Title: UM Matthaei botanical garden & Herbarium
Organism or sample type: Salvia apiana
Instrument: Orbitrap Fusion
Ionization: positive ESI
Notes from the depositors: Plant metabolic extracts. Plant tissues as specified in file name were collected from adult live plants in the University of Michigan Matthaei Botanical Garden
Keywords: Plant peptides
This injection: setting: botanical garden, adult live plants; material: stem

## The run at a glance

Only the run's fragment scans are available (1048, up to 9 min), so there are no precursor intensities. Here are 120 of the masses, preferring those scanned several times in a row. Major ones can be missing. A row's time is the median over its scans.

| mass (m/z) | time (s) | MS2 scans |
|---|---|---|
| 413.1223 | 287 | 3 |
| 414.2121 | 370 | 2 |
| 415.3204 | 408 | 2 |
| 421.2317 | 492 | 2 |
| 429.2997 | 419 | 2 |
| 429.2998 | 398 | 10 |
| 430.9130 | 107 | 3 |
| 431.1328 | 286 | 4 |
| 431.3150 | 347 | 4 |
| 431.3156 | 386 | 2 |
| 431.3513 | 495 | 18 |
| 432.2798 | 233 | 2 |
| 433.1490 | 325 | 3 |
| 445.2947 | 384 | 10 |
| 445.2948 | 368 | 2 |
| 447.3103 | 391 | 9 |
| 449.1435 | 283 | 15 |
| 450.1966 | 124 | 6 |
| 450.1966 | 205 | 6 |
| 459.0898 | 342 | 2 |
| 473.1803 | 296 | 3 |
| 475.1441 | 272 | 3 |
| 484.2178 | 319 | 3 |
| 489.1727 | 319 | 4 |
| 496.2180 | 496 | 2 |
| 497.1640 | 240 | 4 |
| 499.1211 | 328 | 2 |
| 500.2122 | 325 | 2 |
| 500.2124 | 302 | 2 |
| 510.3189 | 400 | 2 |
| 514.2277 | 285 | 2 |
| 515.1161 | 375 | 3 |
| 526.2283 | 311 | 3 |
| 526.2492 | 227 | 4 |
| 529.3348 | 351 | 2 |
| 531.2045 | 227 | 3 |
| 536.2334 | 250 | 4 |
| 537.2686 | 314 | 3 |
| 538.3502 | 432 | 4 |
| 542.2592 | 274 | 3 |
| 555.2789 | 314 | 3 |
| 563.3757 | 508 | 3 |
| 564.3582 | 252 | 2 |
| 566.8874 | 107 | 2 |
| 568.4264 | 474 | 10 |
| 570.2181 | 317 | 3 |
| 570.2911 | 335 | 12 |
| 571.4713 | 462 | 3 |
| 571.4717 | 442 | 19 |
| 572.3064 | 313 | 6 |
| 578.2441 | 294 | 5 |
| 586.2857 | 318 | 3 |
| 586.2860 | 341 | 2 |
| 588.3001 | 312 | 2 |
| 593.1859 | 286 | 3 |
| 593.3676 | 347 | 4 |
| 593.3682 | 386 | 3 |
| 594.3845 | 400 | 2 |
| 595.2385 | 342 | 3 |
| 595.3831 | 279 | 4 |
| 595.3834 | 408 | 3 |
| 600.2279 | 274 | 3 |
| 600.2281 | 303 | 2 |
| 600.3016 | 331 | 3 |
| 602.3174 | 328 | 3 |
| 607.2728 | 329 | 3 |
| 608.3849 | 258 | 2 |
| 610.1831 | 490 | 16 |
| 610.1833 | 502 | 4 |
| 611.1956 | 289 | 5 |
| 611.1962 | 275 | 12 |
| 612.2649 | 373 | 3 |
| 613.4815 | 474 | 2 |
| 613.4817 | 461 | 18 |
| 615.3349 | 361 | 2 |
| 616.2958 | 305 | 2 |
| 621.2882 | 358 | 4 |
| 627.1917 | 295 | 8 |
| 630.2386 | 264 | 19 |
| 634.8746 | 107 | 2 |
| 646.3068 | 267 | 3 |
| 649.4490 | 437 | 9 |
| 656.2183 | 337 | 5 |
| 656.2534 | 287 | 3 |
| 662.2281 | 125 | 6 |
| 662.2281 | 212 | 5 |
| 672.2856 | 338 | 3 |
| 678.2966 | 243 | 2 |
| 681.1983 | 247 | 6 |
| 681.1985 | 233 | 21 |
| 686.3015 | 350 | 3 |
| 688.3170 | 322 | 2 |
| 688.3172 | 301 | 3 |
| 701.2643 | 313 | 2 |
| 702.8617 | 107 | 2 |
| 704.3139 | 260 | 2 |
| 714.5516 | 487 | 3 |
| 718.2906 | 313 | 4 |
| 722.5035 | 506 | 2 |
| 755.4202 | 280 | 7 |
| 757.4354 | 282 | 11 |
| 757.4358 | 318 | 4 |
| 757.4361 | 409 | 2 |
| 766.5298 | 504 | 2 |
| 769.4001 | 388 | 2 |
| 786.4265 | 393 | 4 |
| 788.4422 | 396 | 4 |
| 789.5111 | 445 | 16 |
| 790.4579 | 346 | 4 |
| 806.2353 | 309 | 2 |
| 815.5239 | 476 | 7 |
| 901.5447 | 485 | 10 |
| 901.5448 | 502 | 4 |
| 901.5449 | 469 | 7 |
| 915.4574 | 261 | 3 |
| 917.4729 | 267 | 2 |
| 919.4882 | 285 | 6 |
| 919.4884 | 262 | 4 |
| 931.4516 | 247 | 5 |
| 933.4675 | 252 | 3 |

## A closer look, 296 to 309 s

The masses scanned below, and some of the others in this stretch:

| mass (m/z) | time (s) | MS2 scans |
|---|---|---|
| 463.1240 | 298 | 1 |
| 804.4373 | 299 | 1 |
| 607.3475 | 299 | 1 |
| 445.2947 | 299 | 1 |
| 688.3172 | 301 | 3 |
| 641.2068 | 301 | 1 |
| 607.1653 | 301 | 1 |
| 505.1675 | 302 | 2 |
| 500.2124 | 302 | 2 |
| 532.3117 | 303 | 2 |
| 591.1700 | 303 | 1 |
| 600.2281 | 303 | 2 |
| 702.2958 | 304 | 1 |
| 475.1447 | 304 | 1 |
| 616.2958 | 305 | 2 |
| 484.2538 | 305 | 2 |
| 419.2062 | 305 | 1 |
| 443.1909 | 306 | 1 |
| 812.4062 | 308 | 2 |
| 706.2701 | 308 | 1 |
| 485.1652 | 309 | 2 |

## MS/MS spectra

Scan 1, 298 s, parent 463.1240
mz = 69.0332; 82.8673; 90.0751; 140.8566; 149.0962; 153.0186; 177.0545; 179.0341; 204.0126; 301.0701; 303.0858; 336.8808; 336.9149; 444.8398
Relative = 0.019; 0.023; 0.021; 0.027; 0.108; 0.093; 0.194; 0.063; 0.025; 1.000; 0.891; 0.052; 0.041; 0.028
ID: Ion formula C22H23O11+; adduct and structure open. (p = 0.99).
Fragment ions: 303.0858: C16H15O6+ | 301.0701: C16H13O6+ | 179.0341: C9H7O4+ | 177.0545: C10H9O3+ | 153.0186: C7H5O4+ | 149.0962: C10H13O+

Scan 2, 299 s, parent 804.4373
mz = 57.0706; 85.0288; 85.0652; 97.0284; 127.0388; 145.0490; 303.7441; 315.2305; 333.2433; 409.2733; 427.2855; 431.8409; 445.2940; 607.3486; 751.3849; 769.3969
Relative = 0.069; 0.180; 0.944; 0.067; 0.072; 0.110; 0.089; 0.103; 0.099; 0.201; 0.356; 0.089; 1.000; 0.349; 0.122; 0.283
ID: Ion C39H66NO16+, likely [M+NH4]+ of C39H62O16; structure open. (p = 0.77). Likely class: Steroids and steroid derivatives.
Fragment ions: 769.3969: C39H61O15+ loss of H2O + NH3 | 607.3486: C33H51O10+ | 445.2940: C27H41O5+ | 427.2855: C27H39O4+ | 409.2733: C27H37O3+ | 333.2433: C21H33O3+ | 315.2305: C21H31O2+ | 145.0490: C6H9O4+ | 127.0388: C6H7O3+ | 97.0284: C5H5O2+ | 85.0652: C5H9O+ | 85.0288: C4H5O2+ | 57.0706: C4H9+

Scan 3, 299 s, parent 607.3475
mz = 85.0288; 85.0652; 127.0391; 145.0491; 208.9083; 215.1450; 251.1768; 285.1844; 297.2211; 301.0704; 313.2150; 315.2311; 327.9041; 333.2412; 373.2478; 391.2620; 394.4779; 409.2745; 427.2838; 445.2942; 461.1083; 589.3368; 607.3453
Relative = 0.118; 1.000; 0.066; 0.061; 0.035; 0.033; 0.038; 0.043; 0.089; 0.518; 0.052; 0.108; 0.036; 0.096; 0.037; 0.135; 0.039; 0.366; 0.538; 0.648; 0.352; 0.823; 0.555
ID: Ion formula C33H51O10+; adduct and structure open. (p = 0.99).
Fragment ions: 607.3453: C33H51O10+ precursor | 589.3368: C33H49O9+ loss of H2O | 445.2942: C27H41O5+ | 427.2838: C27H39O4+ | 409.2745: C27H37O3+ | 333.2412: C21H33O3+ | 315.2311: C21H31O2+ | 313.2150: C21H29O2+ | 301.0704: C16H13O6+ | 297.2211: C21H29O+ | 285.1844: C19H25O2+ | 145.0491: C6H9O4+ | 127.0391: C6H7O3+ | 85.0652: C5H9O+ | 85.0288: C4H5O2+

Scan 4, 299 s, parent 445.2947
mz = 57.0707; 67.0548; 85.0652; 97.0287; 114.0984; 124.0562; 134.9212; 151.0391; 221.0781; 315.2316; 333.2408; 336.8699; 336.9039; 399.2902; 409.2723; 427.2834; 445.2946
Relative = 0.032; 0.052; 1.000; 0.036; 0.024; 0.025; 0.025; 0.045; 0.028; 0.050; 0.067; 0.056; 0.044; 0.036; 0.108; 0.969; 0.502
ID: Ion formula C27H41O5+; adduct and structure open. (p = 0.97).
Fragment ions: 445.2946: C27H41O5+ precursor | 427.2834: C27H39O4+ loss of H2O | 409.2723: C27H37O3+ loss of 2 H2O | 333.2408: C21H33O3+ | 315.2316: C21H31O2+ | 151.0391: C8H7O3+ | 85.0652: C5H9O+ | 67.0548: C5H7+

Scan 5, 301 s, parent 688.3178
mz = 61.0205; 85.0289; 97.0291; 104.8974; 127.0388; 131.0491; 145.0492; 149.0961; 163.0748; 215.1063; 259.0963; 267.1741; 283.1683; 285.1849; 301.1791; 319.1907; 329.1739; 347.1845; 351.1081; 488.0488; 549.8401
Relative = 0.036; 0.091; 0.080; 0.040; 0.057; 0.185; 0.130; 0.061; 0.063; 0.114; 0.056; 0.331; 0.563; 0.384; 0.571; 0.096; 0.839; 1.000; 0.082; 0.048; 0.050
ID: Ion C32H50NO15+, likely [M+NH4]+ of C32H46O15; structure open. (p = 0.97). Likely class: Prenol lipids.
Fragment ions: 351.1081: C17H19O8+ | 347.1845: C20H27O5+ | 329.1739: C20H25O4+ | 319.1907: C19H27O4+ | 301.1791: C19H25O3+ | 285.1849: C19H25O2+ | 283.1683: C19H23O2+ | 267.1741: C19H23O+ | 259.0963: C15H15O4+ | 215.1063: C14H15O2+ | 163.0748: C10H11O2+ | 149.0961: C10H13O+ | 145.0492: C6H9O4+ | 131.0491: C9H7O+ | 127.0388: C6H7O3+ | 97.0291: C5H5O2+ | 85.0289: C4H5O2+

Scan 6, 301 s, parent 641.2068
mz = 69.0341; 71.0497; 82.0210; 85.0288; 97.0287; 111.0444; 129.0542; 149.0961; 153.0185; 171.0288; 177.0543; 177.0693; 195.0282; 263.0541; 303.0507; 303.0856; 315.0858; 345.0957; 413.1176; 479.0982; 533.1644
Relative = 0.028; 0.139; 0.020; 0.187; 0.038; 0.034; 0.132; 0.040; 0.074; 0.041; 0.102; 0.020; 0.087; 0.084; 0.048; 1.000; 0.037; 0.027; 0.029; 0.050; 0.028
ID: Ion C29H37O16+, likely [M+H]+ of C29H36O16; structure open. (p = 0.99). Likely class: Flavonoids.
Fragment ions: 303.0856: C16H15O6+ | 303.0507: C15H11O7+ | 263.0541: C13H11O6+ | 195.0282: C9H7O5+ | 177.0543: C10H9O3+ | 171.0288: C7H7O5+ | 153.0185: C7H5O4+ | 129.0542: C6H9O3+ | 85.0288: C4H5O2+ | 71.0497: C4H7O+

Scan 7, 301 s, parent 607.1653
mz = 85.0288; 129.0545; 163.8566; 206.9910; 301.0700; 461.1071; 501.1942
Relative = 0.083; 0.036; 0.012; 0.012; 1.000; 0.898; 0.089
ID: Ion C28H31O15+, likely [M+H]+ of C28H30O15; structure open. (p = 0.98).
Fragment ions: 461.1071: C22H21O11+ | 301.0700: C16H13O6+ | 85.0288: C4H5O2+

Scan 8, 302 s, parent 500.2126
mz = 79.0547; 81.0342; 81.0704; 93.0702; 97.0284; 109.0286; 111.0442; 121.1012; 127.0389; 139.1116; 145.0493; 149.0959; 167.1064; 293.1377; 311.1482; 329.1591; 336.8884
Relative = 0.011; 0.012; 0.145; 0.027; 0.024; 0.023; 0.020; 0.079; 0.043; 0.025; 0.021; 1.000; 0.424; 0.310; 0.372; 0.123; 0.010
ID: Ion C23H34NO11+, likely [M+NH4]+ of C23H30O11; structure open. (p = 1.00).
Fragment ions: 329.1591: C16H25O7+ | 311.1482: C16H23O6+ | 293.1377: C16H21O5+ | 167.1064: C10H15O2+ | 149.0959: C10H13O+ | 127.0389: C6H7O3+ | 121.1012: C9H13+ | 81.0704: C6H9+

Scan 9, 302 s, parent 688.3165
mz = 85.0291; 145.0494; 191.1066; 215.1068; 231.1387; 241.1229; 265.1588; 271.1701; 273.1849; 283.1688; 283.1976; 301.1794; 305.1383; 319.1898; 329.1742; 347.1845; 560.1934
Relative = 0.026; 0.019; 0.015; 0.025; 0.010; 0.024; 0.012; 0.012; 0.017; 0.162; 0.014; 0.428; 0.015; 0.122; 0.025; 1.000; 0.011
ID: Ion C32H50NO15+, likely [M+NH4]+ of C32H46O15; structure open. (p = 0.94). Likely class: Prenol lipids.
Fragment ions: 347.1845: C20H27O5+ | 319.1898: C19H27O4+ | 301.1794: C19H25O3+ | 283.1688: C19H23O2+

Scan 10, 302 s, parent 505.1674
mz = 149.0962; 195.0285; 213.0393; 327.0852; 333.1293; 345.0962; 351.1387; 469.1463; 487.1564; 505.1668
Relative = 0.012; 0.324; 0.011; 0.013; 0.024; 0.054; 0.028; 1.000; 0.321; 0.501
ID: Appears at about the same time as scan 8, and the two masses fit one molecule, C23H30O11, as [M+NH4]+ there and [M+Na]+ here. The ion is then C23H30NaO11+.
Fragment ions: 505.1668: C23H30NaO11+ precursor | 487.1564: C23H28NaO10+ loss of H2O | 345.0962: C18H17O7+ | 195.0285: C9H7O5+

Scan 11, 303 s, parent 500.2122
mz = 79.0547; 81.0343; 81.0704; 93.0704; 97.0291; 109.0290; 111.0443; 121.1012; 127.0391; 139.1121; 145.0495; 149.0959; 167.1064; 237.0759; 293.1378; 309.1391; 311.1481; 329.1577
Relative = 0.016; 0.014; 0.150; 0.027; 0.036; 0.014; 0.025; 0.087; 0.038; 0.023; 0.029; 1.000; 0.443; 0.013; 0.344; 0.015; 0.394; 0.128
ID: Ion C23H34NO11+, likely [M+NH4]+ of C23H30O11; structure open. (p = 1.00).
Fragment ions: 329.1577: C16H25O7+ | 311.1481: C16H23O6+ | 293.1378: C16H21O5+ | 167.1064: C10H15O2+ | 149.0959: C10H13O+ | 121.1012: C9H13+ | 81.0704: C6H9+

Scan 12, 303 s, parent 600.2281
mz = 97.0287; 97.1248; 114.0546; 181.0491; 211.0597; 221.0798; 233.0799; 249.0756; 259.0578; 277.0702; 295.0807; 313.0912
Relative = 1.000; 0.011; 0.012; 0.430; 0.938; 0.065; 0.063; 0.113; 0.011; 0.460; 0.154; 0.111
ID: Ion C27H38NO14+, likely [M+NH4]+ of C27H34O14; structure open. (p = 0.99).
Fragment ions: 313.0912: C14H17O8+ | 295.0807: C14H15O7+ | 277.0702: C14H13O6+ | 249.0756: C13H13O5+ | 233.0799: C13H13O4+ | 221.0798: C12H13O4+ | 211.0597: C10H11O5+ | 181.0491: C9H9O4+ | 97.0287: C5H5O2+
Chance of each structure for C27H34O14 [M+NH4]+: COc1cc(C(=O)OCC2(O)COC(OC3C(OCc4ccccc4)OC(CO)C(O)C3O)C2O)cc(OC)c1O 0.18 | something else 0.82

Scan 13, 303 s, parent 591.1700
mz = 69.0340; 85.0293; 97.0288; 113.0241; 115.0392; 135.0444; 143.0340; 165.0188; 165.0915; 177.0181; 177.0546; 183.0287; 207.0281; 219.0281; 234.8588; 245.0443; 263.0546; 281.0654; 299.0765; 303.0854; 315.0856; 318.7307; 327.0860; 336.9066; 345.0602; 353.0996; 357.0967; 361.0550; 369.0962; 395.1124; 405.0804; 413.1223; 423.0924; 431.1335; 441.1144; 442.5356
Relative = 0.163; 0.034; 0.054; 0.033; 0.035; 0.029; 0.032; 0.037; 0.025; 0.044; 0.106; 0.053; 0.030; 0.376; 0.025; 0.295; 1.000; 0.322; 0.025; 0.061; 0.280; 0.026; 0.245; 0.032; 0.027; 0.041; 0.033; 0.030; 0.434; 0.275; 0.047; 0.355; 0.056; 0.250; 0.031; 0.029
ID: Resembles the [M+H-H2O]+ spectrum of Hesperidin (COc1ccc(C2CC(=O)c3c(O)cc(OC4OC(COC5OC(C)C(O)C(O)C5O)C(O)C(O)C4O)cc3O2)cc1O, m/z 593.1865); the precursor differs by -H2. Ion formula C28H31O14+. The formula is firmer than the structure.
Fragment ions: 431.1335: C22H23O9+ | 423.0924: C19H19O11+ | 413.1223: C22H21O8+ | 405.0804: C19H17O10+ | 395.1124: C22H19O7+ | 369.0962: C20H17O7+ | 345.0602: C17H13O8+ | 327.0860: C18H15O6+ | 315.0856: C17H15O6+ | 303.0854: C16H15O6+ | 281.0654: C13H13O7+ | 263.0546: C13H11O6+ | 245.0443: C13H9O5+ | 219.0281: C11H7O5+ | 207.0281: C10H7O5+ | 183.0287: C8H7O5+ | 177.0546: C10H9O3+ | 177.0181: C9H5O4+ | 165.0188: C8H5O4+ | 135.0444: C8H7O2+ | 85.0293: C4H5O2+ | 69.0340: C4H5O+

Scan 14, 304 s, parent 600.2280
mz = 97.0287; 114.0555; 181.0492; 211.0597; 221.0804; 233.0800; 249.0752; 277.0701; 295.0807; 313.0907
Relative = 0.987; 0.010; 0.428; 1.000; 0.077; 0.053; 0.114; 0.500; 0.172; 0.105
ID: Ion C27H38NO14+, likely [M+NH4]+ of C27H34O14; structure open. (p = 0.99). Likely class: Tannins.
Fragment ions: 313.0907: C14H17O8+ | 295.0807: C14H15O7+ | 277.0701: C14H13O6+ | 249.0752: C13H13O5+ | 233.0800: C13H13O4+ | 221.0804: C12H13O4+ | 211.0597: C10H11O5+ | 181.0492: C9H9O4+ | 97.0287: C5H5O2+
Chance of each structure for C27H34O14 [M+NH4]+: COc1cc(C(=O)OCC2(O)COC(OC3C(OCc4ccccc4)OC(CO)C(O)C3O)C2O)cc(OC)c1O 0.18 | something else 0.82

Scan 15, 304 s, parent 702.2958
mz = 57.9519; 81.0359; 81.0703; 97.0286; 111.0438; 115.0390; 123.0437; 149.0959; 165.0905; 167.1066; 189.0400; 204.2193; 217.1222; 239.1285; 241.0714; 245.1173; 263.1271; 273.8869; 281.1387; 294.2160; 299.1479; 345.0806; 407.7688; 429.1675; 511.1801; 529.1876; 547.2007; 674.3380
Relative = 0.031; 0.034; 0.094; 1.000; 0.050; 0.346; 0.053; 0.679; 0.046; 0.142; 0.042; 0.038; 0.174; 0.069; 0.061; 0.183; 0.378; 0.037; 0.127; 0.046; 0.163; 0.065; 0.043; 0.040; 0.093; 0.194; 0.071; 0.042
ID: Ion formula probably C32H48NO16+. (p = 0.78).
Fragment ions: 547.2007: C24H35O14+ | 511.1801: C24H31O12+ | 345.0806: C14H17O10+ | 299.1479: C15H23O6+ | 281.1387: C15H21O5+ | 263.1271: C15H19O4+ | 245.1173: C15H17O3+ | 241.0714: C11H13O6+ | 239.1285: C13H19O4+ | 217.1222: C14H17O2+ | 189.0400: C7H9O6+ | 167.1066: C10H15O2+ | 165.0905: C10H13O2+ | 149.0959: C10H13O+ | 123.0437: C7H7O2+ | 115.0390: C5H7O3+ | 111.0438: C6H7O2+ | 97.0286: C5H5O2+ | 81.0703: C6H9+

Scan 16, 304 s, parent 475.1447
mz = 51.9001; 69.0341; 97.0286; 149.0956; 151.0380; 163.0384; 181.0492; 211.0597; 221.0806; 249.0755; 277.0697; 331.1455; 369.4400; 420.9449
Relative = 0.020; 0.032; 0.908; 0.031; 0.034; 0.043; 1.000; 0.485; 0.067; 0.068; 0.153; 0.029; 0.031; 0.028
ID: Ion formula C20H27O13+; adduct and structure open. (p = 0.98). Likely class: Tannins.
Fragment ions: 277.0697: C14H13O6+ | 249.0755: C13H13O5+ | 221.0806: C12H13O4+ | 211.0597: C10H11O5+ | 181.0492: C9H9O4+ | 163.0384: C9H7O3+ | 97.0286: C5H5O2+

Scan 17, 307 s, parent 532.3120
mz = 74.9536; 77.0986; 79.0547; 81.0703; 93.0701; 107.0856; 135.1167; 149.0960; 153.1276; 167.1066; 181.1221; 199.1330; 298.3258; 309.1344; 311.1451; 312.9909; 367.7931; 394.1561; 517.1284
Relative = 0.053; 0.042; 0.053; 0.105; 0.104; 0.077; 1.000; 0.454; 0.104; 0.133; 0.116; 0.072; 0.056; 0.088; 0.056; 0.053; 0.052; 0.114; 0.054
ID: Ion C26H46NO10+, likely [M+NH4]+ of C26H42O10; structure open. (p = 0.86). Likely class: Prenol lipids. A better scan would help confirm this.
Fragment ions: 199.1330: C11H19O3+ | 181.1221: C11H17O2+ | 167.1066: C10H15O2+ | 153.1276: C10H17O+ | 149.0960: C10H13O+ | 135.1167: C10H15+ | 107.0856: C8H11+ | 93.0701: C7H9+ | 81.0703: C6H9+ | 79.0547: C6H7+

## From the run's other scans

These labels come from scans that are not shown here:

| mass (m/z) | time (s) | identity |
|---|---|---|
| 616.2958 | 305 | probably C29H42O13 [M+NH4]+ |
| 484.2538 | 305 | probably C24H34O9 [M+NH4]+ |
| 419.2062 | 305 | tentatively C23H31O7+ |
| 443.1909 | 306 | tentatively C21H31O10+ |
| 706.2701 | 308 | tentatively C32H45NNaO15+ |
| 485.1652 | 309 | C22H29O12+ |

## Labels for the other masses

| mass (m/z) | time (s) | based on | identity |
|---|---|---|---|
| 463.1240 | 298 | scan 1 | C22H23O11+ |
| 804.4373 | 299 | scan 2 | probably C39H62O16 [M+NH4]+ |
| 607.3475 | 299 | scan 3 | C33H51O10+ |
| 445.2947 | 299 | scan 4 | C27H41O5+ |
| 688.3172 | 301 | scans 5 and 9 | probably C32H46O15 [M+NH4]+ |
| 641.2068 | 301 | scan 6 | probably C29H36O16 [M+H]+ |
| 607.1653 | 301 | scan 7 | probably C28H30O15 [M+H]+ |
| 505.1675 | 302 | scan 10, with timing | probably [M+Na]+ of the molecule that gives 500.2124 (C23H30O11) |
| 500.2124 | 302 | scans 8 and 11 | probably C23H30O11 [M+NH4]+ |
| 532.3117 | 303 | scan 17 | probably C26H42O10 [M+NH4]+ |
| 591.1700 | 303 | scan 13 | C28H31O14+ |
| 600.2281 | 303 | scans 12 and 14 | probably C27H34O14 [M+NH4]+ |
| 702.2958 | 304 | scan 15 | tentatively C32H48NO16+ |
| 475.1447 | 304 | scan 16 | C20H27O13+ |
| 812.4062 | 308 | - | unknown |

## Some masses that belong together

- At 302 s, 2 masses probably come from one molecule, C23H30O11: 500.2124 [M+NH4]+ and 505.1675 [M+Na]+.